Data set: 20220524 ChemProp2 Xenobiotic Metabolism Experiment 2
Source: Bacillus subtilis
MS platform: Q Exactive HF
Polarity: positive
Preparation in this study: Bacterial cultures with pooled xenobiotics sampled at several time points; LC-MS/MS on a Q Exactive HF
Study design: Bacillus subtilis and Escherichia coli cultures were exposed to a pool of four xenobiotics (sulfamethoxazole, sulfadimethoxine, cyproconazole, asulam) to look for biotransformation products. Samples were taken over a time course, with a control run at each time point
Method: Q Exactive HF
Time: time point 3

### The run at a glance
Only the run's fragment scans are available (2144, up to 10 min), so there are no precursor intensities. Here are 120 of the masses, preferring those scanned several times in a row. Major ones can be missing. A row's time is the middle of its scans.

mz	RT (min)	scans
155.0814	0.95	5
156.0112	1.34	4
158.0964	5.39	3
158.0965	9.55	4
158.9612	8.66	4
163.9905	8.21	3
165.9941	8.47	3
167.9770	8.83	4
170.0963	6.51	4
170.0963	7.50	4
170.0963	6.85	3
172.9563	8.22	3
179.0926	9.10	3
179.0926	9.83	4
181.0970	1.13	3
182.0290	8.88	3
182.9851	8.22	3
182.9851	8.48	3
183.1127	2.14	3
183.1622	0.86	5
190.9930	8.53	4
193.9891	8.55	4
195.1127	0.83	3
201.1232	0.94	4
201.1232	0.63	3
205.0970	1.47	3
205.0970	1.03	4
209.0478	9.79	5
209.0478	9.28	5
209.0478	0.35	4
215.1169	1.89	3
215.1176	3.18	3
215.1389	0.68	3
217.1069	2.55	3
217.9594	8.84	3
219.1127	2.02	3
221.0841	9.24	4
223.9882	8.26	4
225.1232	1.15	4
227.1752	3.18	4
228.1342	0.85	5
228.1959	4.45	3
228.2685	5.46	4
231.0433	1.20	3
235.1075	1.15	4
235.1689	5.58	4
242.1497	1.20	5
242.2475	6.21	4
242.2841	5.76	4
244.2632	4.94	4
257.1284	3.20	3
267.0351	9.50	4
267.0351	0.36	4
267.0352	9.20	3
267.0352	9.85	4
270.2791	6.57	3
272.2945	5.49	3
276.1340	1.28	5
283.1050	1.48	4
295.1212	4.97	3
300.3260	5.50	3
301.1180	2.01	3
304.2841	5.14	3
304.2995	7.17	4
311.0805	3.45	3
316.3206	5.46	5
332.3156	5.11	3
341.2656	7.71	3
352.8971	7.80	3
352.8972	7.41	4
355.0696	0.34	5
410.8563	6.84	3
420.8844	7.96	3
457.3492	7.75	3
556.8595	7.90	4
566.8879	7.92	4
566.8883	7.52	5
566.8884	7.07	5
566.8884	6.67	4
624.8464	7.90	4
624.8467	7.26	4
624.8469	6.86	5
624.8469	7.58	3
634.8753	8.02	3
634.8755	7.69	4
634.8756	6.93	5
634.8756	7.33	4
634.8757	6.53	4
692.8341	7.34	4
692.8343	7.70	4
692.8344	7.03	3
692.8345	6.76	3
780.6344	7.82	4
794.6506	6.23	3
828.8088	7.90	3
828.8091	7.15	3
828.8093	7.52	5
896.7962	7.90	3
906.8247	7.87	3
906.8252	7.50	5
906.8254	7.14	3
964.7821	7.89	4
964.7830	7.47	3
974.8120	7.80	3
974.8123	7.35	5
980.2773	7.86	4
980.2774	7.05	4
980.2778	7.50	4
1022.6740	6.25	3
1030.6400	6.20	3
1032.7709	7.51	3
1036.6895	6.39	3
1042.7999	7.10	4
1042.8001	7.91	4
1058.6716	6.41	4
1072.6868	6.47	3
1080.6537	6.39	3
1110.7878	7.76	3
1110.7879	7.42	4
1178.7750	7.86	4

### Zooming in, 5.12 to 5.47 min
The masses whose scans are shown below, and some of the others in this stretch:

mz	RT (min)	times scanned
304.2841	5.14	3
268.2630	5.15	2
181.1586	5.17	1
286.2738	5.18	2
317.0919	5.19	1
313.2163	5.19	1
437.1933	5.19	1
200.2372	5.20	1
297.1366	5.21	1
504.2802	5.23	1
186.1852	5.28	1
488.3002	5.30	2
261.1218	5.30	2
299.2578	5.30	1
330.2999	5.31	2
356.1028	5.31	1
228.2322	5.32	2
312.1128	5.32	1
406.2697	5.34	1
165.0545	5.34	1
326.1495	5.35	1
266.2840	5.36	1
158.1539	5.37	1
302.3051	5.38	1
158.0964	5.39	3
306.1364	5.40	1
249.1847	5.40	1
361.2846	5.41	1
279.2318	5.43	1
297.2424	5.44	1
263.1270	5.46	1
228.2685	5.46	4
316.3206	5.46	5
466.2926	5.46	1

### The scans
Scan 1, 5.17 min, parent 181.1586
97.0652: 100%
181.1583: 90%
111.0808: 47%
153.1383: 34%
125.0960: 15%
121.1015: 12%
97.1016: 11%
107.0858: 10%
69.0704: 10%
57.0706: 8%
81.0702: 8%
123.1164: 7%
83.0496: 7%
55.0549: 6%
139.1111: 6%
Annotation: Composition C12H21O+; not identified further. Class: Organooxygen compounds.
Peak formulas, by exact mass:
- 181.1583 C12H21O+ precursor
- 139.1111 C9H15O+ (loss of C3H6)
- 125.0960 C8H13O+ (loss of C4H8)
- 123.1164 C9H15+ (loss of C3H6O)
- 121.1015 C9H13+ (loss of C3H8O)
- 111.0808 C7H11O+ (loss of C5H10)
- 107.0858 C8H11+ (loss of C4H10O)
- 97.1016 C7H13+ (loss of C5H8O)
- 97.0652 C6H9O+ (loss of C6H12)
- 83.0496 C5H7O+ (loss of C7H14)
- 81.0702 C6H9+
- 69.0704 C5H9+
- 57.0706 C4H9+
- 55.0549 C4H7+

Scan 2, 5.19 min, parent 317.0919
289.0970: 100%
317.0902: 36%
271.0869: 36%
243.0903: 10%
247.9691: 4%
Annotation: Ion C19H13N2O3+, likely [M+H]+ of C19H12N2O3; structure open.
Possible structures for C19H12N2O3 [M+H]+ (probability):
- 1-benzoyl-9H-pyrido[3,4-b]indole-3-carboxylic acid, O=C(O)c1cc2c([nH]c3ccccc32)c(C(=O)c2ccccc2)n1: 0.44
- O=Cc1c2[nH]c3ccc(O)cc3c2cc2[nH]c3ccc(O)cc3c12: 0.07
- O=Cc1c2[nH]c3ccc(O)cc3c2cc2[nH]c3c(O)cccc3c12: 0.07
- O=Cc1c2[nH]c3c(O)cccc3c2cc2[nH]c3ccc(O)cc3c12: 0.05
- not listed: 0.37
Peak formulas, by exact mass:
- 317.0902 C19H13N2O3+ precursor
- 289.0970 C18H13N2O2+ (loss of CO)
- 271.0869 C18H11N2O+ (loss of CH2O2)

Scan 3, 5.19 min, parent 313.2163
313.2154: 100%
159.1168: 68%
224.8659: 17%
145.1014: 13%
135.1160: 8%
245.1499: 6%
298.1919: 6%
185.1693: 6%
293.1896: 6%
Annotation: Composition C21H29O2+; not identified further.
Possible structures (probability):
- Dehydroepiandrosterone acetate, CC(=O)OC1CCC2(C)C(=CCC3C4CCC(=O)C4(C)CCC32)C1 as [M+H-H2O]+: 0.16
- Bezisterim, C#CC1(O)CCC2C3C(O)C=C4CC(O)CCC4(C)C3CCC21C as [M+H-H2O]+: 0.14
- CC(=O)OC1CCC2C3CCc4cc(C)ccc4C3CCC12C as [M+H]+: 0.08
- not listed: 0.62
Peak formulas, by exact mass:
- 313.2154 C21H29O2+ precursor
- 159.1168 C12H15+
- 145.1014 C11H13+
- 135.1160 C10H15+

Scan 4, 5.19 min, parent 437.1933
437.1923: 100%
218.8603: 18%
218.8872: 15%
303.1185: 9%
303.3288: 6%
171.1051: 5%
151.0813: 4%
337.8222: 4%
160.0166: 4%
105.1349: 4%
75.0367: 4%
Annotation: Tentative composition C24H30NaO6+. This scan alone may not settle the call.

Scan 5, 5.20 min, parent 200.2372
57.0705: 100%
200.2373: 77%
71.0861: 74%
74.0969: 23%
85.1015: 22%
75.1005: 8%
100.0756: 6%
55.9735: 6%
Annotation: Composition C13H30N+; not identified further. Class: Organonitrogen compounds.
Peak formulas, by exact mass:
- 200.2373 C13H30N+ precursor
- 85.1015 C6H13+
- 74.0969 C4H12N+
- 71.0861 C5H11+
- 57.0705 C4H9+

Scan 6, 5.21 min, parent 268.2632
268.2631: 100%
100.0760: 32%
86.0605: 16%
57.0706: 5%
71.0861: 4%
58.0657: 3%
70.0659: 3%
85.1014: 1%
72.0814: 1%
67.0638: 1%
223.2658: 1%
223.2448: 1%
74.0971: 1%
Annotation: Composition C17H34NO+; not identified further.
Peak formulas, by exact mass:
- 268.2631 C17H34NO+ precursor
- 100.0760 C5H10NO+
- 86.0605 C4H8NO+
- 85.1014 C6H13+
- 71.0861 C5H11+
- 70.0659 C4H8N+
- 58.0657 C3H8N+
- 57.0706 C4H9+

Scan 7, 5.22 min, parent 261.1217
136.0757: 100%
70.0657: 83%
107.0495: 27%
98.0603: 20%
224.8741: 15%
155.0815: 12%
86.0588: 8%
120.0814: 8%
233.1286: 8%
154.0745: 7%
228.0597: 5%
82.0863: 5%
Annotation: Fragments with one fitting formula: 155.0815 C7H11N2O2+, 136.0757 C8H10NO+, 107.0495 C7H7O+, 98.0603 C5H8NO+. No formula scored well. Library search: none.

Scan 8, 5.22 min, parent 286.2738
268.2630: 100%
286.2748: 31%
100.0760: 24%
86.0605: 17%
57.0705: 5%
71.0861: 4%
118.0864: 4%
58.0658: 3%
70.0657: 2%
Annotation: Ion C17H36NO2+, likely [M+H]+ of C17H35NO2; structure open.
Peak formulas, by exact mass:
- 286.2748 C17H36NO2+ precursor
- 268.2630 C17H34NO+ (loss of H2O)
- 100.0760 C5H10NO+
- 86.0605 C4H8NO+
- 57.0705 C4H9+

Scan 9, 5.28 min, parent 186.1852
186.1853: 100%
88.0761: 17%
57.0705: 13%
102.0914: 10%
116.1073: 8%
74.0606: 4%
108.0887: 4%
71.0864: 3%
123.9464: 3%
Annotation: Likely undecanamide, CCCCCCCCCCC(N)=O or a close isomer (C11H23NO, [M+H]+). Class: Fatty Acyls.
Peak formulas, by exact mass:
- 186.1853 C11H24NO+ precursor
- 116.1073 C6H14NO+ (loss of C5H10)
- 102.0914 C5H12NO+ (loss of C6H12)
- 88.0761 C4H10NO+ (loss of C7H14)
- 74.0606 C3H8NO+
- 71.0864 C5H11+
- 57.0705 C4H9+

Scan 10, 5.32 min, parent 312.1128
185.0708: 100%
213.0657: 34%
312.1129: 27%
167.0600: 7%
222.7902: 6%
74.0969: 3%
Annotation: Ion C20H14N3O+, likely [M+H]+ of C20H13N3O; structure open.
Possible structures for C20H13N3O [M+H]+ (probability):
- (1H-Indol-3-yl)(9H-pyrido[3,4-b]indol-1-yl)methanone, O=C(c1c[nH]c2ccccc12)c1nccc2c1[nH]c1ccccc12: 0.16
- Marinoquinoline F, O=C(c1c[nH]c2ccccc12)c1nc2ccccc2c2cc[nH]c12: 0.10
- not listed: 0.74
Peak formulas, by exact mass:
- 312.1129 C20H14N3O+ precursor
- 185.0708 C11H9N2O+
- 167.0600 C11H7N2+

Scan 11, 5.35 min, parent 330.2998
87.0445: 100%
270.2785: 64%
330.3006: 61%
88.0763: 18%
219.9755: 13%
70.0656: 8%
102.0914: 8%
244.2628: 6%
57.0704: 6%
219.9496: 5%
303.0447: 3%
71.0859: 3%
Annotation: Composition C19H40NO3+; not identified further.
Possible structures for C19H39NO3 [M+H]+ (probability):
- CCCCCCCCCCCCCN(CCO)CCOC(C)=O (in silico): 0.14
- not listed: 0.86
Peak formulas, by exact mass:
- 330.3006 C19H40NO3+ precursor
- 270.2785 C17H36NO+ (loss of C2H4O2)
- 244.2628 C15H34NO+ (loss of C4H6O2)
- 102.0914 C5H12NO+
- 88.0763 C4H10NO+
- 87.0445 C4H7O2+
- 70.0656 C4H8N+
- 57.0704 C4H9+

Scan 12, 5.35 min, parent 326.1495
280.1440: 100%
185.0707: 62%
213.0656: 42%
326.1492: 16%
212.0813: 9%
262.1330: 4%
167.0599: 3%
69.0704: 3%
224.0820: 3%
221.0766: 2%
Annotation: Ion C18H20N3O3+, likely [M+H]+ of C18H19N3O3; structure open.
Possible structures for C18H19N3O3 [M+H]+ (probability):
- CCC(C)C(NC(=O)c1cc2c(cn1)[nH]c1ccccc12)C(=O)O: 0.05
- CC(C)CC(NC(=O)c1nccc2c1[nH]c1ccccc12)C(=O)O (in silico): 0.04
- CC(C)CC(NC(=O)c1cc2c(cn1)[nH]c1ccccc12)C(=O)O: 0.03
- not listed: 0.88
Peak formulas, by exact mass:
- 326.1492 C18H20N3O3+ precursor
- 280.1440 C17H18N3O+ (loss of CH2O2)
- 262.1330 C17H16N3+ (loss of CH2O2 + H2O)
- 213.0656 C12H9N2O2+
- 212.0813 C12H10N3O+
- 185.0707 C11H9N2O+

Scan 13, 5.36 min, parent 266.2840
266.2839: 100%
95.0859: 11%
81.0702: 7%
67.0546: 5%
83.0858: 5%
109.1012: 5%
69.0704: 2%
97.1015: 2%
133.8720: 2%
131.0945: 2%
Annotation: Composition C18H36N+; not identified further.
Peak formulas, by exact mass:
- 266.2839 C18H36N+ precursor
- 109.1012 C8H13+
- 97.1015 C7H13+
- 95.0859 C7H11+
- 83.0858 C6H11+
- 81.0702 C6H9+
- 69.0704 C5H9+
- 67.0546 C5H7+

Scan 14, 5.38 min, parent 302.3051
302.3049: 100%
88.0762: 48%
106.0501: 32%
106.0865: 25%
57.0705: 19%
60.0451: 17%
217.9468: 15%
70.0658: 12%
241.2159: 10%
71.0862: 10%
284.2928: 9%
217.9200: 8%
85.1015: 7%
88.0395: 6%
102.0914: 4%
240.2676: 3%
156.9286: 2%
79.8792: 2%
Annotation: Composition C18H40NO2+; not identified further. Class: Fatty Acyls.
Peak formulas, by exact mass:
- 302.3049 C18H40NO2+ precursor
- 85.1015 C6H13+
- 71.0862 C5H11+
- 57.0705 C4H9+

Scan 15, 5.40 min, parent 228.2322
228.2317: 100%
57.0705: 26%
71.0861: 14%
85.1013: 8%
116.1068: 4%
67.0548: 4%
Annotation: Ion C14H30NO+, likely [M+H]+ of C14H29NO; structure open.
Possible structures for C14H29NO [M+H]+ (probability):
- Tetradecanamide, CCCCCCCCCCCCCC(N)=O: 0.20
- NN-Dimethyllauramide, CCCCCCCCCCCC(=O)N(C)C: 0.09
- N-ethyldodecanamide, CCCCCCCCCCCC(=O)NCC: 0.03
- not listed: 0.68
Peak formulas, by exact mass:
- 228.2317 C14H30NO+ precursor
- 116.1068 C6H14NO+
- 85.1013 C6H13+
- 71.0861 C5H11+
- 67.0548 C5H7+
- 57.0705 C4H9+

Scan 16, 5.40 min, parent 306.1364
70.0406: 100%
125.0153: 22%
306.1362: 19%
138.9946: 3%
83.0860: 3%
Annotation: Ion C16H21ClN3O+, likely [M+H]+ of C16H20ClN3O; structure open. Class: Benzene and substituted derivatives.
Possible structures for C16H20ClN3O [M+H]+ (probability):
- CC(C)(C1CC1)C(O)(Cn1cncn1)c1ccc(Cl)cc1: 0.20
- not listed: 0.80
Peak formulas, by exact mass:
- 306.1362 C16H21ClN3O+ precursor
- 125.0153 C7H6Cl+

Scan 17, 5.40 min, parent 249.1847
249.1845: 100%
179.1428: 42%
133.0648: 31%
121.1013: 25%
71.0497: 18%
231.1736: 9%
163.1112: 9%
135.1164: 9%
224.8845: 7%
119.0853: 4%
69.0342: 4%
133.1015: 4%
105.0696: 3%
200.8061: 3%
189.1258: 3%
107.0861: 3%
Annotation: Ion C16H25O2+, likely [M+H]+ of C16H24O2; structure open.
Peak formulas, by exact mass:
- 249.1845 C16H25O2+ precursor
- 231.1736 C16H23O+ (loss of H2O)
- 179.1428 C12H19O+ (loss of C4H6O)
- 163.1112 C11H15O+ (loss of C5H10O)
- 135.1164 C10H15+
- 133.1015 C10H13+
- 133.0648 C9H9O+
- 121.1013 C9H13+
- 119.0853 C9H11+
- 107.0861 C8H11+
- 105.0696 C8H9+
- 71.0497 C4H7O+
- 69.0342 C4H5O+

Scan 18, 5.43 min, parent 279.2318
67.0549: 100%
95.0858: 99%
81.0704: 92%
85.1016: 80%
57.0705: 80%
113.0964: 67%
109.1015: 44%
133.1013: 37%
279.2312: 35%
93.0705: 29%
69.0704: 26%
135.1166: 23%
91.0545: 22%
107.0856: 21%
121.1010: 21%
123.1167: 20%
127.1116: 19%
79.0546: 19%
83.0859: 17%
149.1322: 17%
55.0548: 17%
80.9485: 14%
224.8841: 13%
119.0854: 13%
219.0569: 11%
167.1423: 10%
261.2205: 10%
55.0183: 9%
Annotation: Composition C18H31O2+; not identified further. Class: Fatty Acyls.
Peak formulas, by exact mass:
- 279.2312 C18H31O2+ precursor
- 261.2205 C18H29O+ (loss of H2O)
- 167.1423 C11H19O+
- 149.1322 C11H17+
- 135.1166 C10H15+
- 133.1013 C10H13+
- 127.1116 C8H15O+
- 123.1167 C9H15+
- 121.1010 C9H13+
- 119.0854 C9H11+
- 113.0964 C7H13O+
- 109.1015 C8H13+
- 107.0856 C8H11+
- 95.0858 C7H11+
- 93.0705 C7H9+
- 91.0545 C7H7+
- 85.1016 C6H13+
- 83.0859 C6H11+
- 81.0704 C6H9+
- 79.0546 C6H7+
- 69.0704 C5H9+
- 67.0549 C5H7+
- 57.0705 C4H9+
- 55.0548 C4H7+
- 55.0183 C3H3O+

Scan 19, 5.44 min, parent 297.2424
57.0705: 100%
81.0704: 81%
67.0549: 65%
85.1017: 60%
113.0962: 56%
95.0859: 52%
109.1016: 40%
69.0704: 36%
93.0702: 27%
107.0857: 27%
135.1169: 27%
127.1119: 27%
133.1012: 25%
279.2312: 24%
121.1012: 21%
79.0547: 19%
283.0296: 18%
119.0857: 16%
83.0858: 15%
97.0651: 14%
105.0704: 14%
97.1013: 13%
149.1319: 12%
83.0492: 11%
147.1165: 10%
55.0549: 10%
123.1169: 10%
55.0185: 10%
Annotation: Composition C18H33O3+; not identified further.
Peak formulas, by exact mass:
- 279.2312 C18H31O2+ (loss of H2O)
- 149.1319 C11H17+
- 147.1165 C11H15+
- 135.1169 C10H15+
- 133.1012 C10H13+
- 127.1119 C8H15O+
- 123.1169 C9H15+
- 121.1012 C9H13+
- 119.0857 C9H11+
- 113.0962 C7H13O+
- 109.1016 C8H13+
- 107.0857 C8H11+
- 105.0704 C8H9+
- 97.1013 C7H13+
- 97.0651 C6H9O+
- 95.0859 C7H11+
- 93.0702 C7H9+
- 85.1017 C6H13+
- 83.0858 C6H11+
- 83.0492 C5H7O+
- 81.0704 C6H9+
- 79.0547 C6H7+
- 69.0704 C5H9+
- 67.0549 C5H7+
- 57.0705 C4H9+
- 55.0549 C4H7+
- 55.0185 C3H3O+

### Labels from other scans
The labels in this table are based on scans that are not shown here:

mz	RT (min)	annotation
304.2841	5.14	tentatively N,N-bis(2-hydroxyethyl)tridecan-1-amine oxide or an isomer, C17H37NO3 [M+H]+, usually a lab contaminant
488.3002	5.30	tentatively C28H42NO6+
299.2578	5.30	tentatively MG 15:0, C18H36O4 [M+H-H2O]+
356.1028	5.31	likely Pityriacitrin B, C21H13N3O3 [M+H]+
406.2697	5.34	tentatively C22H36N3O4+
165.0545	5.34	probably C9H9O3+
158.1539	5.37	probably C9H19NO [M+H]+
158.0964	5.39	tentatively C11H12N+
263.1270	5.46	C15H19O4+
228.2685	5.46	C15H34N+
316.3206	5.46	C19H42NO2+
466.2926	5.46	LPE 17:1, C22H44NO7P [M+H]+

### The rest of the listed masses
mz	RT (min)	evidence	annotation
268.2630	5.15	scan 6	C17H34NO+
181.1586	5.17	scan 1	C12H21O+
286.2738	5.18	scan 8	probably C17H35NO2 [M+H]+
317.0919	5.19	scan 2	probably C19H12N2O3 [M+H]+
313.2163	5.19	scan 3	C21H29O2+
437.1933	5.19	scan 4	tentatively C24H30NaO6+
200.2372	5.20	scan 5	C13H30N+
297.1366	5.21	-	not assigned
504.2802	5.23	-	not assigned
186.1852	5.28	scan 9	likely undecanamide or an isomer, C11H23NO [M+H]+
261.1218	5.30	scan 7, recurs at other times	not assigned (perhaps background, or a peak's tail)
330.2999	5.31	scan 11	C19H40NO3+
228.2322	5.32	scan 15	probably C14H29NO [M+H]+
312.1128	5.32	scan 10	probably C20H13N3O [M+H]+
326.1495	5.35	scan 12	probably C18H19N3O3 [M+H]+
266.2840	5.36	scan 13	C18H36N+
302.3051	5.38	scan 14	C18H40NO2+
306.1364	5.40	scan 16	probably C16H20ClN3O [M+H]+
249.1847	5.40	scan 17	probably C16H24O2 [M+H]+
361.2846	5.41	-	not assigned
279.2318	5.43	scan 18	C18H31O2+
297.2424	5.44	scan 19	C18H33O3+